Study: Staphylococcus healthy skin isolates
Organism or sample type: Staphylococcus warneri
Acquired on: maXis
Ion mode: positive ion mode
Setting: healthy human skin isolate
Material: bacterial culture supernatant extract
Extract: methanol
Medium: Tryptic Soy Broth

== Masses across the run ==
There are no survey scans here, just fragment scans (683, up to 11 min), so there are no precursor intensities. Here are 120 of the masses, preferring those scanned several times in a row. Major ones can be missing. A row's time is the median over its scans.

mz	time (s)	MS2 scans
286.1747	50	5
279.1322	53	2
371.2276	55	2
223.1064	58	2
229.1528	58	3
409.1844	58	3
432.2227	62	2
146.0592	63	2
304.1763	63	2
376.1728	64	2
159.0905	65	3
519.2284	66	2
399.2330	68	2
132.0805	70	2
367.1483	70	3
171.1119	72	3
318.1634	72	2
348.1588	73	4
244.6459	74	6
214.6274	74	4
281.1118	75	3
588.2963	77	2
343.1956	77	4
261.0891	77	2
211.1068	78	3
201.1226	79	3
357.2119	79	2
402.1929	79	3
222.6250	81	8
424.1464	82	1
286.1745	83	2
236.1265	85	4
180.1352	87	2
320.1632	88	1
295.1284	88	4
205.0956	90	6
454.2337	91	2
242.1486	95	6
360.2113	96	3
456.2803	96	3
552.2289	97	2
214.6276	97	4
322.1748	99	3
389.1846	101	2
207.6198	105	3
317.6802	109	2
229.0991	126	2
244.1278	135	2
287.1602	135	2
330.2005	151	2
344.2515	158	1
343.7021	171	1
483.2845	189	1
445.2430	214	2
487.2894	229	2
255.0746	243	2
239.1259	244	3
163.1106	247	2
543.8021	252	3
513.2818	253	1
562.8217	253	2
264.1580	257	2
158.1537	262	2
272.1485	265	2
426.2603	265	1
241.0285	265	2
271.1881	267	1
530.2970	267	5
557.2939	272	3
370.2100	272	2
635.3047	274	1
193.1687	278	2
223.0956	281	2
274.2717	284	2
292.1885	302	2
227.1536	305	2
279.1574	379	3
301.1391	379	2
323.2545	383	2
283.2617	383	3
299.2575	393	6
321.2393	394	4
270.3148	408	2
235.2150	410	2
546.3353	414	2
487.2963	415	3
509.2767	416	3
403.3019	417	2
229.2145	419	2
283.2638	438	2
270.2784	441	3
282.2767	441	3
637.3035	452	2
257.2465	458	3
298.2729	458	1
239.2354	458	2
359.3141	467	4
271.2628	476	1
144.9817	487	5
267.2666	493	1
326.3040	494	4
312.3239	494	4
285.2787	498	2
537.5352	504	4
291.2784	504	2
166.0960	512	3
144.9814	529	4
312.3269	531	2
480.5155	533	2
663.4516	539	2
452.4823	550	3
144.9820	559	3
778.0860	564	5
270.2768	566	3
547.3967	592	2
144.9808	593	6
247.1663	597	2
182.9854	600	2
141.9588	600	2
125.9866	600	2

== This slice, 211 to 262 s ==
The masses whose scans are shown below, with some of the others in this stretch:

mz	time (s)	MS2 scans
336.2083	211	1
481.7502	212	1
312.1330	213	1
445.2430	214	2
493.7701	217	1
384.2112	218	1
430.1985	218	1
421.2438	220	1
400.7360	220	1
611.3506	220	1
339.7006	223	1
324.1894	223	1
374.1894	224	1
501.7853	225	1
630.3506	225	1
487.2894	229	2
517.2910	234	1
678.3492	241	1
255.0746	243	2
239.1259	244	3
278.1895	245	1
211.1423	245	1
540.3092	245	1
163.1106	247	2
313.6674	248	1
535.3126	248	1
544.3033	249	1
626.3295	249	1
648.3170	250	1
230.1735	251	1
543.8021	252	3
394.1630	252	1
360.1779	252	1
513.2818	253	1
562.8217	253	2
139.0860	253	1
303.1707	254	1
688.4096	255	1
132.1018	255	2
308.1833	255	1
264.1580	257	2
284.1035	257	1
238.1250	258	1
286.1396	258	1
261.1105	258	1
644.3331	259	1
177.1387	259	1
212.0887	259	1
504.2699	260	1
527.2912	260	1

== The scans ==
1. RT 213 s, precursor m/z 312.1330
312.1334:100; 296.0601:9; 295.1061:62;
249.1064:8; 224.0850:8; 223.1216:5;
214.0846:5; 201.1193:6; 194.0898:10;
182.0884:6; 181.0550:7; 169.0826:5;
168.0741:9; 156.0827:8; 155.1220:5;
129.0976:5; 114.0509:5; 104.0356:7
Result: Ion formula probably C17H18N3O3+.
Annotated peaks: 104.0356 C3H6NO3+; 194.0898 C9H12N3O2+; 214.0846 C13H12NO2+; 223.1216 C15H15N2+; 295.1061 C17H15N2O3+; 312.1334 C17H18N3O3+ (precursor)

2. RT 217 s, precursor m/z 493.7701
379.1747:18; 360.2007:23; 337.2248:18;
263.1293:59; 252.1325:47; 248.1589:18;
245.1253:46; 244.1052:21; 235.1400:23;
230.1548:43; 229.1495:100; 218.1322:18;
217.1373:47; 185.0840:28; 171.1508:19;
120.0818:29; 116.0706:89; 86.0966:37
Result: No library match. Formula: undetermined. By mass alone: 171.1508 C9H19N2O+, 116.0706 C5H10NO2+, 86.0966 C5H12N+.

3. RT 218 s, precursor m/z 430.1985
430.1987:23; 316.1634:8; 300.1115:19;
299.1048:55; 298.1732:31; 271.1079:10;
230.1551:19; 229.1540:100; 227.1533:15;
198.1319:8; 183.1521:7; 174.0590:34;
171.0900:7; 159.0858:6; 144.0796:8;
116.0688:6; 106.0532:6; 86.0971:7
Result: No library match. Formula: undetermined. By mass alone: 116.0688 C5H10NO2+, 86.0971 C5H12N+.

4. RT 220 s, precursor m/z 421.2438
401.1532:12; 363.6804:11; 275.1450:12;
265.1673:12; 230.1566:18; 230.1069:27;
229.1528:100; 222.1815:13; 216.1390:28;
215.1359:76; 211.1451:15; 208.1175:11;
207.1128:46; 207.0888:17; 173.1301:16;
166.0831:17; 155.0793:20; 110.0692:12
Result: Ion C21H33N4O5+, likely [M+H]+ of C21H32N4O5; structure open. Class: Carboxylic acids and derivatives. This scan alone may not settle the call.
Annotated peaks: 166.0831 C4H12N3O4+; 173.1301 C8H17N2O2+; 207.1128 C11H15N2O2+; 211.1451 C11H19N2O2+; 222.1815 C9H24N3O3+; 229.1528 C11H21N2O3+

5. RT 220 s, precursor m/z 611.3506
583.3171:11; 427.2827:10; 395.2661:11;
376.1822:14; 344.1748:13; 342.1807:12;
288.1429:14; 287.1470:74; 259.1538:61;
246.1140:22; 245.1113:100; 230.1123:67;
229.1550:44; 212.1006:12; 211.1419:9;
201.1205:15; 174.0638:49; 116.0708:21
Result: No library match. Formula: undetermined. Mass differences fit C2H4 to 583.3171. By mass alone: 116.0708 C5H10NO2+.

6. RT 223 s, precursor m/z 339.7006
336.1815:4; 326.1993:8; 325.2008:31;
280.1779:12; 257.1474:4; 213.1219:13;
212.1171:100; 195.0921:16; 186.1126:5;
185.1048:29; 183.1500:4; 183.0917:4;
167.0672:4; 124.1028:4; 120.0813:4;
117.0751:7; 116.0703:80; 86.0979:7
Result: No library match. Formula: undetermined. By mass alone: 116.0703 C5H10NO2+, 86.0979 C5H12N+.

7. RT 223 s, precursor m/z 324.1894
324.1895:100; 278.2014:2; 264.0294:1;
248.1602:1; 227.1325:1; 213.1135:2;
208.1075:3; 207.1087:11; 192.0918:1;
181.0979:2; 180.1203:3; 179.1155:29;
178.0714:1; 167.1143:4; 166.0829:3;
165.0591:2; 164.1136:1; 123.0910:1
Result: Ion formula probably C16H26N3O4+. This scan alone may not settle the call.
Annotated peaks: 123.0910 C7H11N2+; 166.0829 C4H12N3O4+; 181.0979 C9H13N2O2+; 208.1075 C10H14N3O2+; 213.1135 C11H17O4+; 248.1602 C10H22N3O4+; 324.1895 C16H26N3O4+ (precursor)

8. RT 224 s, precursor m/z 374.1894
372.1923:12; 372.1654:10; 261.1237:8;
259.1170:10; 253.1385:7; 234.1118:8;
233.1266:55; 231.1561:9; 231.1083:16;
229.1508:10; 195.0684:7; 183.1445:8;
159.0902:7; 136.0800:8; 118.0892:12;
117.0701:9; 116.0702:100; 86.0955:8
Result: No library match. Formula: undetermined. By mass alone: 116.0702 C5H10NO2+, 86.0955 C5H12N+.

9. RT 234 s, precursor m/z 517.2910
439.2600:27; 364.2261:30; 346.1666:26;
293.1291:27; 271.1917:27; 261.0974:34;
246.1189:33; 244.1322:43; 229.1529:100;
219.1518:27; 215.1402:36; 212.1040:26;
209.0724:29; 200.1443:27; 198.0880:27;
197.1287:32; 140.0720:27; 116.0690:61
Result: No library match. Formula: undetermined. By mass alone: 140.0720 C7H10NO2+, 116.0690 C5H10NO2+.

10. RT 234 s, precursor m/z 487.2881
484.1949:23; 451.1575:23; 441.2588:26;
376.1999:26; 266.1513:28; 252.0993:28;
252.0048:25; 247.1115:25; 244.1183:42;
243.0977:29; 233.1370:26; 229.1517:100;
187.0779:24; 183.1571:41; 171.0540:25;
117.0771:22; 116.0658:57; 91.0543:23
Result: Ion formula probably C26H39N4O5+. This scan alone may not settle the call.
Annotated peaks: 91.0543 C7H7+; 171.0540 C10H7N2O+; 229.1517 C11H21N2O3+; 243.0977 C10H15N2O5+; 244.1183 C11H18NO5+; 247.1115 C18H15O+; 376.1999 C23H26N3O2+

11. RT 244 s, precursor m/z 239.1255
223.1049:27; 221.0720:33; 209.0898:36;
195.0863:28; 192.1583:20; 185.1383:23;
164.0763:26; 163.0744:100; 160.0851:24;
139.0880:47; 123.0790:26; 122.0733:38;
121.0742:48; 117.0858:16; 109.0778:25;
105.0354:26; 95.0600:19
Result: Composition C13H19O4+; not identified further. This scan alone may not settle the call.

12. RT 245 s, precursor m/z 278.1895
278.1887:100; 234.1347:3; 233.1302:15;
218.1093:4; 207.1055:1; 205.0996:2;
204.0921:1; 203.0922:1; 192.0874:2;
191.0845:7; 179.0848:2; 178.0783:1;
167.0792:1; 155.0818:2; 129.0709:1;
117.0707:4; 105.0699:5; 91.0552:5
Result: Ion formula probably C20H24N+. This scan alone may not settle the call.
Annotated peaks: 91.0552 C7H7+; 105.0699 C8H9+; 117.0707 C9H9+; 129.0709 C10H9+; 179.0848 C14H11+; 191.0845 C15H11+; 205.0996 C16H13+; 233.1302 C18H17+; 278.1887 C20H24N+ (precursor)

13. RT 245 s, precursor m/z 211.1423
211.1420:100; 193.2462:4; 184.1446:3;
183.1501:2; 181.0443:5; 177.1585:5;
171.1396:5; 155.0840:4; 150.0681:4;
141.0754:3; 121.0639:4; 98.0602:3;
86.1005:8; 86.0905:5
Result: Composition C11H19N2O2+; not identified further. This scan alone may not settle the call.

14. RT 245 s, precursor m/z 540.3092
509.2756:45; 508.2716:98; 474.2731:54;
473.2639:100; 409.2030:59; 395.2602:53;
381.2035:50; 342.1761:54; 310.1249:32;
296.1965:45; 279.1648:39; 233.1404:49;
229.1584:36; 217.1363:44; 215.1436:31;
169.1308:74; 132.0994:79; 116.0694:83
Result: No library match. Formula: undetermined. By mass alone: 116.0694 C5H10NO2+.

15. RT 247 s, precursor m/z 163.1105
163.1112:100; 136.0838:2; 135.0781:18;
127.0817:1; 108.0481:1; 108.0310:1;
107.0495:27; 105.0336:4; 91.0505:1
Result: Composition C11H15O+; not identified further. This scan alone may not settle the call.
Annotated peaks: 105.0336 C7H5O+; 107.0495 C7H7O+; 163.1112 C11H15O+ (precursor)

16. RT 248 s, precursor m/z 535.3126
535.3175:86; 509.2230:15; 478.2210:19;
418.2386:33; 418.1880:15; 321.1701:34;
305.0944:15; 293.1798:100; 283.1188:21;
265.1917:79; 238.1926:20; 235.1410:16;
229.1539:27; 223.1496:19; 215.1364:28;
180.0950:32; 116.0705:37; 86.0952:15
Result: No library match. Formula: undetermined. By mass alone: 116.0705 C5H10NO2+, 86.0952 C5H12N+.

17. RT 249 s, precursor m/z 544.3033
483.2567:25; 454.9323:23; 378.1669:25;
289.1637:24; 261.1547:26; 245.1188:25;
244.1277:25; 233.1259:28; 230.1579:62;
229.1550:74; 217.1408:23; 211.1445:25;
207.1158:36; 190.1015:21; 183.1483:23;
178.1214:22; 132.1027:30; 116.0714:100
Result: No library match. Formula: undetermined. By mass alone: 116.0714 C5H10NO2+.

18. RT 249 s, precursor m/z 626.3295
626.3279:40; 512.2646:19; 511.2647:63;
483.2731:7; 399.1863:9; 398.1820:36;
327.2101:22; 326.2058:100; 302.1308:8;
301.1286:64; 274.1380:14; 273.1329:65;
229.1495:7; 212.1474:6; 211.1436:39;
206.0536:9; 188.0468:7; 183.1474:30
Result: Ion C31H44N7O7+, likely [M+H]+ of C31H43N7O7; structure open.
Annotated peaks: 211.1436 C11H19N2O2+; 626.3279 C31H44N7O7+ (precursor)

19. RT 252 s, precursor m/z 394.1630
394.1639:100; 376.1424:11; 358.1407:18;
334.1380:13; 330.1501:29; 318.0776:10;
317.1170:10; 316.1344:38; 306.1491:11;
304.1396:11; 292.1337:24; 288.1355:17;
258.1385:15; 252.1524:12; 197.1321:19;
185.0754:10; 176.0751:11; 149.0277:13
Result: Ion formula probably C23H24NO5+.
Annotated peaks: 197.1321 C15H17+; 292.1337 C19H18NO2+; 306.1491 C20H20NO2+; 316.1344 C21H18NO2+; 317.1170 C21H17O3+; 330.1501 C22H20NO2+; 358.1407 C23H20NO3+; 394.1639 C23H24NO5+ (precursor)

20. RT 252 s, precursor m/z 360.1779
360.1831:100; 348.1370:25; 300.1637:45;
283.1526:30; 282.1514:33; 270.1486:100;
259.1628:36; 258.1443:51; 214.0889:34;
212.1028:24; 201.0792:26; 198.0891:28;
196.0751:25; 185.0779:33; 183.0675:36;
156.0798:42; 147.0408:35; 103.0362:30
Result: Ion C20H26NO5+, likely [M+H]+ of C20H25NO5; structure open. This scan alone may not settle the call.
Annotated peaks: 156.0798 C11H10N+; 196.0751 C13H10NO+; 198.0891 C13H12NO+; 270.1486 C17H20NO2+; 282.1514 C18H20NO2+; 283.1526 C15H23O5+; 360.1831 C20H26NO5+ (precursor)

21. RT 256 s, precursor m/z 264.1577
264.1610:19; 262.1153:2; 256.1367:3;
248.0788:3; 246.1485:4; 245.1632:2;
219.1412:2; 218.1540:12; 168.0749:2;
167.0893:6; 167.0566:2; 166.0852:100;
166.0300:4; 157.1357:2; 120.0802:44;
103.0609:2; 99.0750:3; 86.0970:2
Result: Tentatively Phe-C6:0, CCCCCC(=O)NC(Cc1ccccc1)C(=O)O (C15H21NO3, [M+H]+).
Candidates for C15H21NO3 [M+H]+, with the chance of each: Phe-C6:0, CCCCCC(=O)NC(Cc1ccccc1)C(=O)O, p=0.63; 2-(4-methylpentanoylamino)-3-phenylpropanoic acid, CC(C)CCC(=O)NC(Cc1ccccc1)C(=O)O, p=0.07; other, p=0.30
Annotated peaks: 120.0802 C8H10N+; 166.0852 C9H12NO2+; 218.1540 C14H20NO+; 264.1610 C15H22NO3+ (precursor)

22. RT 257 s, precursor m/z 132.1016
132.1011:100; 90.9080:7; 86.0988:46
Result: Composition C6H14NO2+; not identified further. This scan alone may not settle the call.

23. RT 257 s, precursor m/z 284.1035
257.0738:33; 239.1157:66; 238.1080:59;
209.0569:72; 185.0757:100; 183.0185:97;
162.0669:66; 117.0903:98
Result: Ion formula probably C15H14N3O3+. This scan alone may not settle the call.

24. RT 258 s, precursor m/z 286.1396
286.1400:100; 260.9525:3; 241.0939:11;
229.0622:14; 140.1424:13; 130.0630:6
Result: Comes out with scan 21, and together they fit one molecule, C15H21NO3, as [M+H]+ there and [M+Na]+ here. Going by this scan only: Ion formula probably C12H20N3O5+. This scan alone may not settle the call.
Annotated peaks: 140.1424 C9H18N+; 286.1400 C12H20N3O5+ (precursor)

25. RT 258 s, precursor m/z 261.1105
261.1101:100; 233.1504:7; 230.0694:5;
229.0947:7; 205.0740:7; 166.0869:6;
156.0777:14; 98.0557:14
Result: Ion formula probably C15H17O4+. This scan alone may not settle the call.

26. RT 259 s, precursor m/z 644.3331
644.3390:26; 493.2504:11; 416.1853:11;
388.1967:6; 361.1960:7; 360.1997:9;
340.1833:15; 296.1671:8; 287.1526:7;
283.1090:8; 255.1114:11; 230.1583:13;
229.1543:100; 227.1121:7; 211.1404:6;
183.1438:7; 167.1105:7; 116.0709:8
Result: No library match. Formula: undetermined. By mass alone: 116.0709 C5H10NO2+.

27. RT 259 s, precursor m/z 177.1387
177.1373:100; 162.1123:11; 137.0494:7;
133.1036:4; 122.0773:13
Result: Composition C11H17N2+; not identified further. This scan alone may not settle the call.

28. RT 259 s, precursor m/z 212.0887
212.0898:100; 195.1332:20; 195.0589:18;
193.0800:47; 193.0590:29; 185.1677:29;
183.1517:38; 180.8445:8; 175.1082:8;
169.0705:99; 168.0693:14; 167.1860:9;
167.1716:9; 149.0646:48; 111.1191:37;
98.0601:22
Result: Ion formula probably C13H11N2O+. What was isolated is the M+1 isotope of that ion.

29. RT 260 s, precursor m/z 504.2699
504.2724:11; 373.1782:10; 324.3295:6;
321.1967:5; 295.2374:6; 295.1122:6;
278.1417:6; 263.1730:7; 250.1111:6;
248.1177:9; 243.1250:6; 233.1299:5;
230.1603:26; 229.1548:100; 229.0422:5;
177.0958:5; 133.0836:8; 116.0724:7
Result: Ion formula probably C26H38N3O7+. This scan alone may not settle the call.
Candidates for C26H37N3O7 [M+H]+, with the chance of each: CCC(C)C(NC(=O)C1CCCN1C(=O)C(NC(=O)c1ccccc1OC(C)=O)C(C)CC)C(=O)O, p=0.10; other, p=0.90
Annotated peaks: 229.1548 C11H21N2O3+; 248.1177 C16H14N3+; 263.1730 C15H23N2O2+; 295.2374 C17H31N2O2+; 321.1967 C21H25N2O+; 504.2724 C26H38N3O7+ (precursor)

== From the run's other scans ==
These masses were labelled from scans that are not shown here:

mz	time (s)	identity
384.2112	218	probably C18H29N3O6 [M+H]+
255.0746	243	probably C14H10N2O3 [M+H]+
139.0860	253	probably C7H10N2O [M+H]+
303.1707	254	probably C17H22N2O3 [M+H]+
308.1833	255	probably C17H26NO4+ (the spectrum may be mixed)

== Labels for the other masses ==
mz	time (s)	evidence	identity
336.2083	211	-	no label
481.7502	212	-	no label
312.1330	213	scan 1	tentatively C17H18N3O3+
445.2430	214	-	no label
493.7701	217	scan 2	no label
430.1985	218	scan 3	no label
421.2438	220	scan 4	probably C21H32N4O5 [M+H]+
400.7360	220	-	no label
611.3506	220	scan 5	no label
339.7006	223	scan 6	no label
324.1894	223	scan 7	tentatively C16H26N3O4+
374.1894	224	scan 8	no label
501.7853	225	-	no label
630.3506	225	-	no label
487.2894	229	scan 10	tentatively C26H39N4O5+
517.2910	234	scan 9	no label
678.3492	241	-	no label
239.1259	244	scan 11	probably C13H19O4+
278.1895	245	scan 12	tentatively C20H24N+
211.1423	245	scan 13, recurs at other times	probably C11H19N2O2+ (perhaps background, or a peak's tail)
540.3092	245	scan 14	no label
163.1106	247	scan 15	probably C11H15O+
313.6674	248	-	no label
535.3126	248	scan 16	no label
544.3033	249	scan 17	no label
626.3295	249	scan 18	probably C31H43N7O7 [M+H]+
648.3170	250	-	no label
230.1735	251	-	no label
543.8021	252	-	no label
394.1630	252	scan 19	tentatively C23H24NO5+
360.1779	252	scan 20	probably C20H25NO5 [M+H]+
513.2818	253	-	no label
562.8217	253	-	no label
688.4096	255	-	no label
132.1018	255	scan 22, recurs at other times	probably C6H14NO2+ (perhaps background, or a peak's tail)
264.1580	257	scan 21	tentatively Phe-C6:0, C15H21NO3 [M+H]+
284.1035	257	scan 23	tentatively C15H14N3O3+
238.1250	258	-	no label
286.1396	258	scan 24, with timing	tentatively C12H20N3O5+, though it may just be [M+Na]+ of the molecule that gives 264.1580 (tentatively Phe-C6:0)
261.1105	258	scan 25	tentatively C15H17O4+
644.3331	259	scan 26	no label
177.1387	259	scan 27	probably C11H17N2+
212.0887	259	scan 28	perhaps an isotope peak of C13H11N2O+
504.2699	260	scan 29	tentatively C26H38N3O7+
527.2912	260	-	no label